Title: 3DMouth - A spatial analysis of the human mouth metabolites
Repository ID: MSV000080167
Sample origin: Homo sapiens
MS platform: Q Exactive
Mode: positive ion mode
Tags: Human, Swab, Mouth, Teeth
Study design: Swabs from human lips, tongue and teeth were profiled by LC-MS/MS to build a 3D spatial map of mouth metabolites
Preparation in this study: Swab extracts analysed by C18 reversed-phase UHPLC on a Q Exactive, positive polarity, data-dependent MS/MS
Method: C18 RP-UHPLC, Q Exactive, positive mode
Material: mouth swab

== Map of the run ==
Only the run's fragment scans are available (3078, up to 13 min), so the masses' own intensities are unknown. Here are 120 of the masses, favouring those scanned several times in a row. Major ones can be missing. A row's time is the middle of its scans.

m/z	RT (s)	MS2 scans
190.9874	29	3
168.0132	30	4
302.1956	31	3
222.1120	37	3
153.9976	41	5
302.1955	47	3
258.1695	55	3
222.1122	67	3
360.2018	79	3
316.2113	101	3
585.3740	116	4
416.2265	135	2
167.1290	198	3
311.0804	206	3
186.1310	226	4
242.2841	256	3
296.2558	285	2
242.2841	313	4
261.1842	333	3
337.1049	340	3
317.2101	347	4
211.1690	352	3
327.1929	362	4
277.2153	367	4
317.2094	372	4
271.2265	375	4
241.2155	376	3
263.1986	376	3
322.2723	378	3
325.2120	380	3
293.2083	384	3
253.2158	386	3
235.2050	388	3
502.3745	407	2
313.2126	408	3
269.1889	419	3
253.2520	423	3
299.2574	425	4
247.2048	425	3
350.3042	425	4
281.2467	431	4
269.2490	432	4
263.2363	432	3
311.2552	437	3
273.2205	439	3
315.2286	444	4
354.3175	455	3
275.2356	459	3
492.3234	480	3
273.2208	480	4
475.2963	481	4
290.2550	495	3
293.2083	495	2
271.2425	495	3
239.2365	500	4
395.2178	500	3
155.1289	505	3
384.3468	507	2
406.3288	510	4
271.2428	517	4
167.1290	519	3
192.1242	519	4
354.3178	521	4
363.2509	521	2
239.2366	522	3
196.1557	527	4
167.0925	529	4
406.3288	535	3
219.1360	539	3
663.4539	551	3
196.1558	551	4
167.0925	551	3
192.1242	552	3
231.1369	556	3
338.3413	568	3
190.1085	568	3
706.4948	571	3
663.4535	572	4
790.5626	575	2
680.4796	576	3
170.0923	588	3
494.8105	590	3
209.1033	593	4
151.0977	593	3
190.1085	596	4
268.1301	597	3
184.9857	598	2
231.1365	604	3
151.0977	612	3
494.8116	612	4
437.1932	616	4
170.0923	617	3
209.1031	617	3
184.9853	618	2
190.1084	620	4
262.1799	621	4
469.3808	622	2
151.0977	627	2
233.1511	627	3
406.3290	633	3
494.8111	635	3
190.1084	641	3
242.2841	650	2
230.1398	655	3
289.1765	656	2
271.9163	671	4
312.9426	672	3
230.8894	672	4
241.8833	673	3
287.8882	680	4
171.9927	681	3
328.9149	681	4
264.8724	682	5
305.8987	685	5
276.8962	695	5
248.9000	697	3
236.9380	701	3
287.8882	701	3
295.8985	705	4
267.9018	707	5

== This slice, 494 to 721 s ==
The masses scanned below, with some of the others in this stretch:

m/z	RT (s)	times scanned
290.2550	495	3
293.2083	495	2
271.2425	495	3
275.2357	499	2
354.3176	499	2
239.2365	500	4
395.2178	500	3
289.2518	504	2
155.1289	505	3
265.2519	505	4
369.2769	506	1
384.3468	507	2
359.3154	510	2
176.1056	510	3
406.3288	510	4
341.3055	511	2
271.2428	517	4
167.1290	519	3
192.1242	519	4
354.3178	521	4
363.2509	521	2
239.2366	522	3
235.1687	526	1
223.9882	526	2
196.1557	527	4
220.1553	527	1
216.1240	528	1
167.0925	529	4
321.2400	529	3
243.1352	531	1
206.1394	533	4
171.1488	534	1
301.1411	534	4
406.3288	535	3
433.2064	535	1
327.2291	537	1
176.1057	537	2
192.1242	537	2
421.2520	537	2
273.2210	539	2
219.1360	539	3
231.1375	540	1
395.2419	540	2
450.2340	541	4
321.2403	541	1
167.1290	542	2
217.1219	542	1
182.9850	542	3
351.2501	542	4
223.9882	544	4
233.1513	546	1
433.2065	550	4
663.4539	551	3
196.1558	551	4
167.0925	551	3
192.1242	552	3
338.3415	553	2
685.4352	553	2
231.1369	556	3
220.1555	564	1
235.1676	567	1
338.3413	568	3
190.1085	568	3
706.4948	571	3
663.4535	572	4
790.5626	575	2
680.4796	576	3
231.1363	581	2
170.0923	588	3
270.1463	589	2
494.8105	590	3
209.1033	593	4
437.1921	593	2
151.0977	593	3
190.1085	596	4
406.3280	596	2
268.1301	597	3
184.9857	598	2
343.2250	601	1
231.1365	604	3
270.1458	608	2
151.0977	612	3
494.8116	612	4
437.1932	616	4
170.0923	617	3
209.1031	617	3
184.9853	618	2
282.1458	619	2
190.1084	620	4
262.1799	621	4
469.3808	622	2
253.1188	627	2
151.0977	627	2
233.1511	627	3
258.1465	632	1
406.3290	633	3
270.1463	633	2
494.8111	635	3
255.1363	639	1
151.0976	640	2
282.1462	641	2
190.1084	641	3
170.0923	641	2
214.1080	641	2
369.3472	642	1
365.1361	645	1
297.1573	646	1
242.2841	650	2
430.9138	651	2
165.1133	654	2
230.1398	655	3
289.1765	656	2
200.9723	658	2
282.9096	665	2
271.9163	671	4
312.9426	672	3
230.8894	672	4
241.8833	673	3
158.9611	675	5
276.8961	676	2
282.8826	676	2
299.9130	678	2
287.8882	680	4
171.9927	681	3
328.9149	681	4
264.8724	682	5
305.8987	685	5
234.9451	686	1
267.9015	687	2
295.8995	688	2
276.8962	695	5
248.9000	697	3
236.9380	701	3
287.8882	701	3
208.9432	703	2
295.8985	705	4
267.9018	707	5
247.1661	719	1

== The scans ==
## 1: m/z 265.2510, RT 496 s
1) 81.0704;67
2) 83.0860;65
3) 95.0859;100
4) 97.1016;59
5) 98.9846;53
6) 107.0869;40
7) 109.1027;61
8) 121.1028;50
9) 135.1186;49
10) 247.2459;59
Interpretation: By mass alone: 97.1016 C7H13+, 95.0859 C7H11+.

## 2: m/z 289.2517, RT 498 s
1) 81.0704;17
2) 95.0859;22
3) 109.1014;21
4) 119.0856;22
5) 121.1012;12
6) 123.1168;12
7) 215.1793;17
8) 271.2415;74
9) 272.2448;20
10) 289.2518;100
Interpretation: By mass alone: 123.1168 C9H15+, 121.1012 C9H13+, 119.0856 C9H11+, 109.1014 C8H13+, 95.0859 C7H11+, 81.0704 C6H9+.

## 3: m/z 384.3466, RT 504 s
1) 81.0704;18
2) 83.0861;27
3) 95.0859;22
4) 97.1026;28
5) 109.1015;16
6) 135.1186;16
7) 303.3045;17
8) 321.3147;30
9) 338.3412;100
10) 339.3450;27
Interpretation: Ion formula C23H46NO3+; adduct and structure open. This scan alone may not settle the call.

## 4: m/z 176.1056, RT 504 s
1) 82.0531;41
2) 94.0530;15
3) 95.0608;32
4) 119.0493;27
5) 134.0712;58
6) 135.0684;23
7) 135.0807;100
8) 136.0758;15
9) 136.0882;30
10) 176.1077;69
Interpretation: Best ion formula, uncertain: C11H14NO+. The call may need more than this one scan.

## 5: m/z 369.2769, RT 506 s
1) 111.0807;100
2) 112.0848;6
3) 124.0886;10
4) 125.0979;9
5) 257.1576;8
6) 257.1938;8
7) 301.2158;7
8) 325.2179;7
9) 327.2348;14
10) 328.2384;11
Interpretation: Formula candidates: C25H37O2+ 0.30.

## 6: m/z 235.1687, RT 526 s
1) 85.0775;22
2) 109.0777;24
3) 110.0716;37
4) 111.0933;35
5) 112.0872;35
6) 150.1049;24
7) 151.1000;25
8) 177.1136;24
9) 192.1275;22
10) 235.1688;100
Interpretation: By mass alone: 112.0872 C5H10N3+, 110.0716 C5H8N3+.

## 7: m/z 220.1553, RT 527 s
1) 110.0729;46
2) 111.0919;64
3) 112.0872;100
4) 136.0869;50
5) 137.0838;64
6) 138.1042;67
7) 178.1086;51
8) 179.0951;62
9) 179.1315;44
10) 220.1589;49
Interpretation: Ion formula C11H18N5+; adduct and structure open. This ion alone may not settle the call.

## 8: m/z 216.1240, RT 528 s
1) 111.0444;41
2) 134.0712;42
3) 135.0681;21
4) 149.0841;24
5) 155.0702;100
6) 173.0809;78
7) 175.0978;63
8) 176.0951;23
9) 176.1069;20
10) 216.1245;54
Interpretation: Best ion formula, uncertain: C11H14N5+. The call may need more than this one scan.

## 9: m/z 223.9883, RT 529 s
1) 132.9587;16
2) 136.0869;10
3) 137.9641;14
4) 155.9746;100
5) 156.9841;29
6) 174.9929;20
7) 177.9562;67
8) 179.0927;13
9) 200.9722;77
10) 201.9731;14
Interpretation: Reads as inorganic or metal-containing ion. Confidence 0.80.

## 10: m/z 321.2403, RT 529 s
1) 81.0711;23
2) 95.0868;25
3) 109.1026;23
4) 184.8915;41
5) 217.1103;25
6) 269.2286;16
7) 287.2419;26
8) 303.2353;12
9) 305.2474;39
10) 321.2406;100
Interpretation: Best ion formula, uncertain: C18H34NaO3+. This scan alone may not settle the call.

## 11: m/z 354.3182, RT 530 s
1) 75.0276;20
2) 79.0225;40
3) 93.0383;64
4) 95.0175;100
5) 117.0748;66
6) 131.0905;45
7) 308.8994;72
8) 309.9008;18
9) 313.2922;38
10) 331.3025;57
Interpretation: Not annotated.

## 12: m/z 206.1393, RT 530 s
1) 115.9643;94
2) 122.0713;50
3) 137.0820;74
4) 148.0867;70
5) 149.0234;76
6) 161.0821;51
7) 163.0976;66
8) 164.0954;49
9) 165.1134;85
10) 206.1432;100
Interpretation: Precursor loses C2H7N to 161.0821. By mass alone: 148.0867 C8H10N3+, 122.0713 C6H8N3+.

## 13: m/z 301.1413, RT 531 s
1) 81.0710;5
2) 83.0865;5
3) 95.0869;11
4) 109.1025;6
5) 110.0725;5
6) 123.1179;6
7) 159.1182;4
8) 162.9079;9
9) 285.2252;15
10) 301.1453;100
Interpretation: By mass alone: 159.1182 C12H15+, 123.1179 C9H15+, 109.1025 C8H13+, 83.0865 C6H11+, 81.0710 C6H9+.

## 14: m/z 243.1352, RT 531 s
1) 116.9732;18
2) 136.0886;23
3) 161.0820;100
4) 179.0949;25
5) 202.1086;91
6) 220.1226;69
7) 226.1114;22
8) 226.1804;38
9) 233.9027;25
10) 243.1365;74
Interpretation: Ion formula C12H15N6+; adduct and structure open. This ion alone may not settle the call.

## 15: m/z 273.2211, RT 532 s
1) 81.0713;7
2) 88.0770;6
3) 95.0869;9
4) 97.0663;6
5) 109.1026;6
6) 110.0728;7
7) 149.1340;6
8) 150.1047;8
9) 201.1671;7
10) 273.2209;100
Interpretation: Best ion formula, uncertain: C19H29O+.

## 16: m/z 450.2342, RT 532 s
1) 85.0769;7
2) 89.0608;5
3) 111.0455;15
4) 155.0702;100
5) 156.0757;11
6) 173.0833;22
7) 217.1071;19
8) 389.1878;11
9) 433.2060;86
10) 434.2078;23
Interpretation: Best ion formula, uncertain: C20H36NO10+. This ion alone may not settle the call.

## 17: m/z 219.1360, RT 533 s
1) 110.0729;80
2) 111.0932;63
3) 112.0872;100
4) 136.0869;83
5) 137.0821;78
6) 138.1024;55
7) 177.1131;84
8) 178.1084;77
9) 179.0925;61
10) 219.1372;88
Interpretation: Best ion formula, uncertain: C10H15N6+. This scan alone may not settle the call. Confidence 0.84.
Peak formulas, by exact mass:
- 219.1372: C10H15N6+ (precursor)
- 138.1024: C7H12N3+ (loss of C3H3N3)
- 137.0821: C6H9N4+ (loss of C4H6N2)
- 136.0869: C7H10N3+ (loss of C3H5N3)
- 112.0872: C5H10N3+

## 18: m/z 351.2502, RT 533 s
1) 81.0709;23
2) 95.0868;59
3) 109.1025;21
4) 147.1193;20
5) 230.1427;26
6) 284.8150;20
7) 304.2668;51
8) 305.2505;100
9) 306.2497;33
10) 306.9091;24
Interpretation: By mass alone: 109.1025 C8H13+, 95.0868 C7H11+, 81.0709 C6H9+.

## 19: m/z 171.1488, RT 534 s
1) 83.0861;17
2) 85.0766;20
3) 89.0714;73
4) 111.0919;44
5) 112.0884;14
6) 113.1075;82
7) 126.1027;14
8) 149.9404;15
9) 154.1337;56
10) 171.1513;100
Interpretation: C9H19N2O+; most likely C9H18N2O as [M+H]+. No structure assigned. This scan alone may not settle the call. Confidence 0.88.
Peak formulas, by exact mass:
- 171.1513: C9H19N2O+ (precursor)
- 113.1075: C6H13N2+ (loss of C3H6O)
- 111.0919: C6H11N2+ (loss of C3H8O)
- 89.0714: C3H9N2O+ (loss of C6H10)
- 85.0766: C4H9N2+ (loss of C5H10O)
- 83.0861: C6H11+ (loss of C3H8N2O)

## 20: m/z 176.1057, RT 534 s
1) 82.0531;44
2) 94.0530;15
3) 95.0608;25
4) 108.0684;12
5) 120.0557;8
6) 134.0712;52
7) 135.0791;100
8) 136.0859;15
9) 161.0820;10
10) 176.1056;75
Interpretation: By mass alone: 134.0712 C7H8N3+, 120.0557 C6H6N3+.

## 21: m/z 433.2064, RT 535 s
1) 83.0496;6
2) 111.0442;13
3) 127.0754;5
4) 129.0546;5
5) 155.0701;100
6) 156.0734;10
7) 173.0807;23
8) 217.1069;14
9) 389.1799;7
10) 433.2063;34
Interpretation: Tentatively 1,4,7,14,17,20-hexaoxacyclohexacosane-8,13,21,26-tetrone, O=C1CCCCC(=O)OCCOCCOC(=O)CCCCC(=O)OCCOCCO1 (C20H32O10, [M+H]+). Confidence 0.67. Likely class: Carboxylic acids and derivatives.
Peak formulas, by exact mass:
- 433.2063: C20H33O10+ (precursor)
- 217.1069: C10H17O5+
- 173.0807: C8H13O4+
- 155.0701: C8H11O3+
- 129.0546: C6H9O3+
- 127.0754: C7H11O2+
- 111.0442: C6H7O2+
- 83.0496: C5H7O+
Ranked candidates for C20H32O10 [M+H]+:
- 1,4,7,14,17,20-hexaoxacyclohexacosane-8,13,21,26-tetrone, O=C1CCCCC(=O)OCCOCCOC(=O)CCCCC(=O)OCCOCCO1 0.67
- not listed 0.33

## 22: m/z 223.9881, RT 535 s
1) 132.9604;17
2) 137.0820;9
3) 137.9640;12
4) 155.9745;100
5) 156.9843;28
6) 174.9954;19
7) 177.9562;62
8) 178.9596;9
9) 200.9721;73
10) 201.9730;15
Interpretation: Reads as inorganic or metal-containing ion. Confidence 0.80.

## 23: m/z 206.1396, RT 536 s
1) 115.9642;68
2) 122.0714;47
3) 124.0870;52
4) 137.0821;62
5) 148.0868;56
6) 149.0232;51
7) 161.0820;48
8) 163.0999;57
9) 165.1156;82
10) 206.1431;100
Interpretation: Precursor loses C2H7N to 161.0820. By mass alone: 148.0868 C8H10N3+, 124.0870 C6H10N3+, 122.0714 C6H8N3+.

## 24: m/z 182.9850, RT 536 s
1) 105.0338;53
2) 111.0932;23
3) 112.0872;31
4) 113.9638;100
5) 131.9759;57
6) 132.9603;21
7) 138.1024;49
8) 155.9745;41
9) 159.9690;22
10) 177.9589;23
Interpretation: Reads as inorganic or metal-containing ion. This scan alone may not settle the call. Confidence 0.78.

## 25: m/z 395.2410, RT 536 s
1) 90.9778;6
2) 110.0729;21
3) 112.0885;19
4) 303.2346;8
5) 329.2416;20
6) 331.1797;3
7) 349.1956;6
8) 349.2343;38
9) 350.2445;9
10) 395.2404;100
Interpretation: No annotation.

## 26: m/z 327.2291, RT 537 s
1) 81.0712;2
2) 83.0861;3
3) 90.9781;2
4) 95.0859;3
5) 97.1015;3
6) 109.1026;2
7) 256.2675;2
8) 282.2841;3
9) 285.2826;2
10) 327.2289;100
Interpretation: Best ion formula, uncertain: C20H32NaO2+. Confidence 0.57.
Peak formulas, by exact mass:
- 327.2289: C20H32NaO2+ (precursor)
- 109.1026: C8H13+
- 97.1015: C7H13+
- 95.0859: C7H11+
- 83.0861: C6H11+
- 81.0712: C6H9+

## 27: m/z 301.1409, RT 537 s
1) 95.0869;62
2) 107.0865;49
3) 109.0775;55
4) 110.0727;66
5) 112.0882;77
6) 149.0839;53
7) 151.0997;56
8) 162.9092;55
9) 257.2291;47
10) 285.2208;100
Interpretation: By mass alone: 107.0865 C8H11+.

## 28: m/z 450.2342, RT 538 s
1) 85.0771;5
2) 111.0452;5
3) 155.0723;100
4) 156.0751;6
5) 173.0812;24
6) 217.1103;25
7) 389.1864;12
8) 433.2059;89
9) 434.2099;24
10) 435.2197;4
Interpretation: Best ion formula, uncertain: C20H36NO10+. This ion alone may not settle the call.

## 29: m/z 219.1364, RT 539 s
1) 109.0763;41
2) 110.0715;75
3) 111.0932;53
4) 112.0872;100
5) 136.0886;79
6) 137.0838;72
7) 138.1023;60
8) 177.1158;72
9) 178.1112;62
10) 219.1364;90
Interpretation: Best ion formula, uncertain: C10H15N6+. This ion alone may not settle the call.

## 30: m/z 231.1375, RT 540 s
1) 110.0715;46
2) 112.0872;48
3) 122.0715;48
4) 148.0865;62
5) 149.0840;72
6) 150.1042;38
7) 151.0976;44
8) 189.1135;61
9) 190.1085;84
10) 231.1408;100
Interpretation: By mass alone: 122.0715 C6H8N3+, 112.0872 C5H10N3+, 110.0715 C5H8N3+.

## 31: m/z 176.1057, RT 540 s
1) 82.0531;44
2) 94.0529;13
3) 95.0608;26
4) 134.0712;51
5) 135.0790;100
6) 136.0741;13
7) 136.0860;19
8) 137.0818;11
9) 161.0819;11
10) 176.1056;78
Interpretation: By mass alone: 134.0712 C7H8N3+.

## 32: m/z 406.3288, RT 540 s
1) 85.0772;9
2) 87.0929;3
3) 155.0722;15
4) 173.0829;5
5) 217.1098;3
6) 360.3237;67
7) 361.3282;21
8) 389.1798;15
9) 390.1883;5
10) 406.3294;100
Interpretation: Best ion formula, uncertain: C23H45NNaO3+. This ion alone may not settle the call. Confidence 0.79.
Peak formulas, by exact mass:
- 406.3294: C23H45NNaO3+ (precursor)
- 360.3237: C22H43NNaO+ (loss of CH2O2)

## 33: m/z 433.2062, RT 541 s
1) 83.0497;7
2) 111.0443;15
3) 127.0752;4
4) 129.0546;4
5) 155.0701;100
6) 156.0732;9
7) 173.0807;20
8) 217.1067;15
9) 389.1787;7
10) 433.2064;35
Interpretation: Tentatively 1,4,7,14,17,20-hexaoxacyclohexacosane-8,13,21,26-tetrone, O=C1CCCCC(=O)OCCOCCOC(=O)CCCCC(=O)OCCOCCO1 (C20H32O10, [M+H]+). Confidence 0.67. Likely class: Carboxylic acids and derivatives.
Peak formulas, by exact mass:
- 433.2064: C20H33O10+ (precursor)
- 173.0807: C8H13O4+
- 155.0701: C8H11O3+
- 129.0546: C6H9O3+
- 127.0752: C7H11O2+
- 111.0443: C6H7O2+
- 83.0497: C5H7O+
Ranked candidates for C20H32O10 [M+H]+:
- 1,4,7,14,17,20-hexaoxacyclohexacosane-8,13,21,26-tetrone, O=C1CCCCC(=O)OCCOCCOC(=O)CCCCC(=O)OCCOCCO1 0.67
- not listed 0.33

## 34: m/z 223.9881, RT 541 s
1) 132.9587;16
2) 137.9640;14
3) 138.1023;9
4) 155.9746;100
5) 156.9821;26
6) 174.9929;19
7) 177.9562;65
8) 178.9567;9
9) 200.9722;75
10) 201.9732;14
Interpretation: Reads as inorganic or metal-containing ion. Confidence 0.80.

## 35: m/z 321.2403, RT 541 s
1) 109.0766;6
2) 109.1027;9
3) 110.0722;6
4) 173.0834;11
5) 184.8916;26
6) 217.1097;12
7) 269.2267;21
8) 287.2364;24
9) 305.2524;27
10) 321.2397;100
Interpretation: Best ion formula, uncertain: C18H34NaO3+. This scan alone may not settle the call.

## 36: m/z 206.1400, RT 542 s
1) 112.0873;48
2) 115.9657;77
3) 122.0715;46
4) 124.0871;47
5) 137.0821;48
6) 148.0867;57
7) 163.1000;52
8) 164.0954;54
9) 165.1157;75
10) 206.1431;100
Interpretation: By mass alone: 124.0871 C6H10N3+, 122.0715 C6H8N3+, 112.0873 C5H10N3+.

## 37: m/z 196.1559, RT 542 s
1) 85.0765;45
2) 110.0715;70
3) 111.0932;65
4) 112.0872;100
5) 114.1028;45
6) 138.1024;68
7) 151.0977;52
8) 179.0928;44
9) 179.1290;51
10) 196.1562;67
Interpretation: Ion formula C9H18N5+; adduct and structure open. This scan alone may not settle the call. Confidence 0.96.
Peak formulas, by exact mass:
- 196.1562: C9H18N5+ (precursor)
- 179.1290: C9H15N4+ (loss of NH3)
- 151.0977: C7H11N4+ (loss of C2H7N)
- 138.1024: C7H12N3+ (loss of C2H6N2)
- 114.1028: C5H12N3+ (loss of C4H6N2)
- 112.0872: C5H10N3+ (loss of C4H8N2)
- 110.0715: C5H8N3+ (loss of C4H10N2)
- 85.0765: C4H9N2+

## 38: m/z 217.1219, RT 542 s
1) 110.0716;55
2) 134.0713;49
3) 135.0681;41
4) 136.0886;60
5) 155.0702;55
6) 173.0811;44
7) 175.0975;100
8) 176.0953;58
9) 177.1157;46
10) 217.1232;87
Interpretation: Best ion formula, uncertain: C14H17O2+. The call may need more than this one scan. Some main peaks are unassigned, so the spectrum may be mixed.

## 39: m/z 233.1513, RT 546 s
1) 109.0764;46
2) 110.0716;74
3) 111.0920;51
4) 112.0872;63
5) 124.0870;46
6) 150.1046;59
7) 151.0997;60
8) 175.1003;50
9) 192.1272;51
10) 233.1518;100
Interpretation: Ion formula C11H17N6+; adduct and structure open. This ion alone may not settle the call. Confidence 0.94.
Peak formulas, by exact mass:
- 233.1518: C11H17N6+ (precursor)
- 124.0870: C6H10N3+
- 112.0872: C5H10N3+
- 111.0920: C6H11N2+
- 110.0716: C5H8N3+
- 109.0764: C6H9N2+

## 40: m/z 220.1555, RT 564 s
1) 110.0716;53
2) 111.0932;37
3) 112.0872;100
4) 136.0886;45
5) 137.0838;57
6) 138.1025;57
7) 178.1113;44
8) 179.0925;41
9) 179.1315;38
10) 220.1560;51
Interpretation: Ion formula C11H18N5+; adduct and structure open. This ion alone may not settle the call. Confidence 0.98.
Peak formulas, by exact mass:
- 220.1560: C11H18N5+ (precursor)
- 138.1025: C7H12N3+ (loss of C4H6N2)
- 112.0872: C5H10N3+
- 110.0716: C5H8N3+

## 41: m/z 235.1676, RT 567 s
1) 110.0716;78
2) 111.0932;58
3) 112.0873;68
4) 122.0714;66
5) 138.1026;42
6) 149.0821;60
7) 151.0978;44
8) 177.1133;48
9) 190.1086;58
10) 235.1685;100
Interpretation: Ion formula C11H19N6+; adduct and structure open. This ion alone may not settle the call. Confidence 0.95.
Peak formulas, by exact mass:
- 235.1685: C11H19N6+ (precursor)
- 190.1086: C9H12N5+ (loss of C2H7N)
- 151.0978: C7H11N4+ (loss of C4H8N2)
- 149.0821: C7H9N4+ (loss of C4H10N2)
- 138.1026: C7H12N3+ (loss of C4H7N3)
- 122.0714: C6H8N3+
- 112.0873: C5H10N3+
- 110.0716: C5H8N3+

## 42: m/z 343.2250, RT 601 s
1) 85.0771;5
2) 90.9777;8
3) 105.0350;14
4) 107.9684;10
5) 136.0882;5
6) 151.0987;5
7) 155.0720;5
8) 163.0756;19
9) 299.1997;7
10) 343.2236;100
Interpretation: By mass alone: 85.0771 C4H9N2+.

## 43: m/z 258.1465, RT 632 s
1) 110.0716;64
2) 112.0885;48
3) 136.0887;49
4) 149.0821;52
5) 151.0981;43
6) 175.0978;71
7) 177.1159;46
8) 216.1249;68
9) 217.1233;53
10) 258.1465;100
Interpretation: Best ion formula, uncertain: C12H16N7+. This ion alone may not settle the call.

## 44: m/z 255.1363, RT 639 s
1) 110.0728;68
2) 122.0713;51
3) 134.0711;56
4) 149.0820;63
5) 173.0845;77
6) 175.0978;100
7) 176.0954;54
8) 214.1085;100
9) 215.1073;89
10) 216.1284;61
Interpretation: By mass alone: 134.0711 C7H8N3+, 122.0713 C6H8N3+.

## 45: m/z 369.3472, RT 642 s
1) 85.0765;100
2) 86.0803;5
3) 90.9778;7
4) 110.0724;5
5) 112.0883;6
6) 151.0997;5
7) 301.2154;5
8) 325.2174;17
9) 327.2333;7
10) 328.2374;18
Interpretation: Formula candidates: C22H45N2O2+ 0.18. By mass alone: 85.0765 C4H9N2+.

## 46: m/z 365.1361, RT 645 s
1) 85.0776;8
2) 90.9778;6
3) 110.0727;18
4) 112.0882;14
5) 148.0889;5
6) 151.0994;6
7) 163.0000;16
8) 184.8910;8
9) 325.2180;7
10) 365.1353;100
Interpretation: Unknown.

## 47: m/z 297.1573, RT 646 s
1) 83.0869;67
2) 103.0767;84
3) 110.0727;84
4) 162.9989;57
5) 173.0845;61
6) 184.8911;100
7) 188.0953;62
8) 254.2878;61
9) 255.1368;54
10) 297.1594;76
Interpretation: By mass alone: 103.0767 C5H11O2+.

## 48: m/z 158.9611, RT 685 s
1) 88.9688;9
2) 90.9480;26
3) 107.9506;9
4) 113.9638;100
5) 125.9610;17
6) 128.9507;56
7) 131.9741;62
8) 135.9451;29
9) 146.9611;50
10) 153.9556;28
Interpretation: Reads as inorganic or metal-containing ion. Confidence 0.80.

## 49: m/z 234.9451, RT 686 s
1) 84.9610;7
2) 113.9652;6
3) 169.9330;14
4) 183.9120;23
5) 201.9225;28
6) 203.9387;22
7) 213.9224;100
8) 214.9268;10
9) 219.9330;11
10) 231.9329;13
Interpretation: Reads as inorganic or metal-containing ion. Confidence 0.80.

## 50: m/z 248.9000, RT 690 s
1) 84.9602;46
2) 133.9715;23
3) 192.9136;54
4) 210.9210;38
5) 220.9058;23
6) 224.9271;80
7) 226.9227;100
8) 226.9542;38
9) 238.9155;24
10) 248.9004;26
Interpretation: Reads as inorganic or metal-containing ion. Confidence 0.80.

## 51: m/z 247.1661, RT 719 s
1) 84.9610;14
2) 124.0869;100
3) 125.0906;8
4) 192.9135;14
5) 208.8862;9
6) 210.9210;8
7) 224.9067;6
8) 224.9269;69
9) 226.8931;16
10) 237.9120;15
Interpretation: Best ion formula, uncertain: C12H19N6+. Some main peaks are unassigned, so the spectrum may be mixed.

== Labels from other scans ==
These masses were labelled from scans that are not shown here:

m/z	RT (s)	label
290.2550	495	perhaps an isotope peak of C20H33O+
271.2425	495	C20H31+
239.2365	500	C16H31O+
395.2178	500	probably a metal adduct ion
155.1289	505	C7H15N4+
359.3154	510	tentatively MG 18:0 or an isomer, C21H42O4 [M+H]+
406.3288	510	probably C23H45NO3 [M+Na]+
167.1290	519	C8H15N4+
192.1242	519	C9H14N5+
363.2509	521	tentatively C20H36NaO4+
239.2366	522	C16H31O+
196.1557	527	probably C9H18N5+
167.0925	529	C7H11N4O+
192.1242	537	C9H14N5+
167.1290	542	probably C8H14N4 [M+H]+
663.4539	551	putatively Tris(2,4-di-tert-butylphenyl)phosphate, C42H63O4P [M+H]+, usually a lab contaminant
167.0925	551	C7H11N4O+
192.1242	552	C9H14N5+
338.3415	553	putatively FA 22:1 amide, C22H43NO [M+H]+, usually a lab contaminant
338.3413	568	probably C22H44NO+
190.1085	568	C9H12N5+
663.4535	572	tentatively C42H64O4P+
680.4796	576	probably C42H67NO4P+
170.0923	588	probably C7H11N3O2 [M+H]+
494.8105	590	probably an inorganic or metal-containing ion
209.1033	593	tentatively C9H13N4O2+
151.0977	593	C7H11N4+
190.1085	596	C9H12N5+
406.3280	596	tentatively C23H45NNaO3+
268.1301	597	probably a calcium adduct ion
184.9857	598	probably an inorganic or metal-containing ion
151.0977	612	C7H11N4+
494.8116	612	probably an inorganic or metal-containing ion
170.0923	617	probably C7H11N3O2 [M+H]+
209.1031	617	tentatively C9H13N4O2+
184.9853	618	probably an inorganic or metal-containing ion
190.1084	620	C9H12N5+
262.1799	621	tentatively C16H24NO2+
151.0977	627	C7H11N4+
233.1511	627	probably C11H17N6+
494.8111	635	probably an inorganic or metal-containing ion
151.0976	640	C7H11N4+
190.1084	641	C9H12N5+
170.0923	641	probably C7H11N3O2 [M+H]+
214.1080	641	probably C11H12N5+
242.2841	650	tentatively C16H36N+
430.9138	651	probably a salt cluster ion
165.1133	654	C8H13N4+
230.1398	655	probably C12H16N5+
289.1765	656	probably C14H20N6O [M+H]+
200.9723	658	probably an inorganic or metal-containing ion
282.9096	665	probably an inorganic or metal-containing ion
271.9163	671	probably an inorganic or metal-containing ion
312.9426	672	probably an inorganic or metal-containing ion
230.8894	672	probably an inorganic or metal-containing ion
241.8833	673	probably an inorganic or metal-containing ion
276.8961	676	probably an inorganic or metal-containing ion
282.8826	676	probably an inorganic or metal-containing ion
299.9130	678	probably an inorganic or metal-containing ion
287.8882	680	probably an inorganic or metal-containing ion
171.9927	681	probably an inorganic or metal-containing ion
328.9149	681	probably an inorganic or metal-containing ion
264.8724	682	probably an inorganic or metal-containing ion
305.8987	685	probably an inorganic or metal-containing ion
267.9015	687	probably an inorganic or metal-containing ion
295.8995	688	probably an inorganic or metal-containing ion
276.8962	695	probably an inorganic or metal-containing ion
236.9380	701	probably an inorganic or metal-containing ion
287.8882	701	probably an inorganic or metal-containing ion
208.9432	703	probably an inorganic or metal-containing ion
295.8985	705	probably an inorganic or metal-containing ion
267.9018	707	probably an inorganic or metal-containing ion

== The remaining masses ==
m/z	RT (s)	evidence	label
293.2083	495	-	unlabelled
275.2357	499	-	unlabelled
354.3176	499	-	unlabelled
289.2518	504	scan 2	unlabelled
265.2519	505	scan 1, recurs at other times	unlabelled (perhaps background, or a peak's tail)
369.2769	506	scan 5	unlabelled
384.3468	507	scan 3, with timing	probably [M+H]+ of the molecule that gives 406.3288 (C23H45NO3)
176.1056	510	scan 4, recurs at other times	tentatively C11H14NO+ (perhaps background, or a peak's tail)
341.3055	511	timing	probably [M+H-H2O]+ of the molecule that gives 359.3154 (tentatively MG 18:0 or an isomer)
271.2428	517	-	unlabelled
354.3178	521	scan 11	unlabelled
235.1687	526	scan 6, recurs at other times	unlabelled (perhaps background, or a peak's tail)
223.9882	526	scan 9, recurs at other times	probably an inorganic or metal-containing ion (perhaps background, or a peak's tail)
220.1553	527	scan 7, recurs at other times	probably C11H18N5+ (perhaps background, or a peak's tail)
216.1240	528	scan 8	tentatively C11H14N5+
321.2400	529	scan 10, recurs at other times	tentatively C18H34NaO3+ (perhaps background, or a peak's tail)
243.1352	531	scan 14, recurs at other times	probably C12H15N6+ (perhaps background, or a peak's tail)
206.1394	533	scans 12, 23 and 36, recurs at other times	unlabelled (perhaps background, or a peak's tail)
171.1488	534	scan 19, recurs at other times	probably C9H18N2O [M+H]+ (perhaps background, or a peak's tail)
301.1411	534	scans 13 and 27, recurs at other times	unlabelled (perhaps background, or a peak's tail)
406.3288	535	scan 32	tentatively C23H45NNaO3+
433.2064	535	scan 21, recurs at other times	tentatively 1,4,7,14,17,20-hexaoxacyclohexacosane-8,13,21,26-tetrone, C20H32O10 [M+H]+, usually a lab contaminant (perhaps background, or a peak's tail)
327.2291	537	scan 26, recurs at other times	tentatively C20H32NaO2+ (perhaps background, or a peak's tail)
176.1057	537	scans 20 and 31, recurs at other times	unlabelled (perhaps background, or a peak's tail)
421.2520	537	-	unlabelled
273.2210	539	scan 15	tentatively C19H29O+
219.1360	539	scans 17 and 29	tentatively C10H15N6+
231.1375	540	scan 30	unlabelled
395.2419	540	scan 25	unlabelled
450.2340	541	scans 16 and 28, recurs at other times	tentatively C20H36NO10+ (perhaps background, or a peak's tail)
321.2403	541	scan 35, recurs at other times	tentatively C18H34NaO3+ (perhaps background, or a peak's tail)
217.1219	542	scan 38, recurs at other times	tentatively C14H17O2+ (the spectrum may be mixed) (perhaps background, or a peak's tail)
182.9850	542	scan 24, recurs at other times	probably an inorganic or metal-containing ion (perhaps background, or a peak's tail)
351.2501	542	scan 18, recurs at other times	unlabelled (perhaps background, or a peak's tail)
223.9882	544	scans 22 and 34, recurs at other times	probably an inorganic or metal-containing ion (perhaps background, or a peak's tail)
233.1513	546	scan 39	probably C11H17N6+
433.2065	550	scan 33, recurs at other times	tentatively 1,4,7,14,17,20-hexaoxacyclohexacosane-8,13,21,26-tetrone, C20H32O10 [M+H]+, usually a lab contaminant (perhaps background, or a peak's tail)
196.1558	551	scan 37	probably C9H18N5+
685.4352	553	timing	probably [M+Na]+ of the molecule that gives 663.4539 (putatively Tris(2,4-di-tert-butylphenyl)phosphate), usually a lab contaminant
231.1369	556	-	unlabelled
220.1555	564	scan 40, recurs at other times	probably C11H18N5+ (perhaps background, or a peak's tail)
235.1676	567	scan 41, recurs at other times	probably C11H19N6+ (perhaps background, or a peak's tail)
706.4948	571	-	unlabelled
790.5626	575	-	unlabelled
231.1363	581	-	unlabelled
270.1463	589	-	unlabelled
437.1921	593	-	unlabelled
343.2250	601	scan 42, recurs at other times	unlabelled (perhaps background, or a peak's tail)
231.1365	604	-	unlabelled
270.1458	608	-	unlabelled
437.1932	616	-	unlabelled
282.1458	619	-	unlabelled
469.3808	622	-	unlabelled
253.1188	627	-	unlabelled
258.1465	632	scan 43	tentatively C12H16N7+
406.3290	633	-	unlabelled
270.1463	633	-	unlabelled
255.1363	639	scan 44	unlabelled
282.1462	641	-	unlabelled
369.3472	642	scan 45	unlabelled
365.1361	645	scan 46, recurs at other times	unlabelled (perhaps background, or a peak's tail)
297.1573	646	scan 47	unlabelled
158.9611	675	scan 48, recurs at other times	probably an inorganic or metal-containing ion (perhaps background, or a peak's tail)
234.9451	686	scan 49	probably an inorganic or metal-containing ion
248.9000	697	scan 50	probably an inorganic or metal-containing ion
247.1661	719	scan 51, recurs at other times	tentatively C12H19N6+ (the spectrum may be mixed) (perhaps background, or a peak's tail)

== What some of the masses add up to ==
- At 510 s, 2 masses probably come from one molecule, tentatively MG 18:0 or an isomer (C21H42O4): 359.3154 [M+H]+ and 341.3055 [M+H-H2O]+.
- At 510 s, 2 masses probably come from one molecule, C23H45NO3: 406.3288 [M+Na]+ and 384.3468 [M+H]+.
- At 551 s, 2 masses probably come from one molecule, putatively Tris(2,4-di-tert-butylphenyl)phosphate (C42H63O4P), usually a lab contaminant: 663.4539 [M+H]+ and 685.4352 [M+Na]+.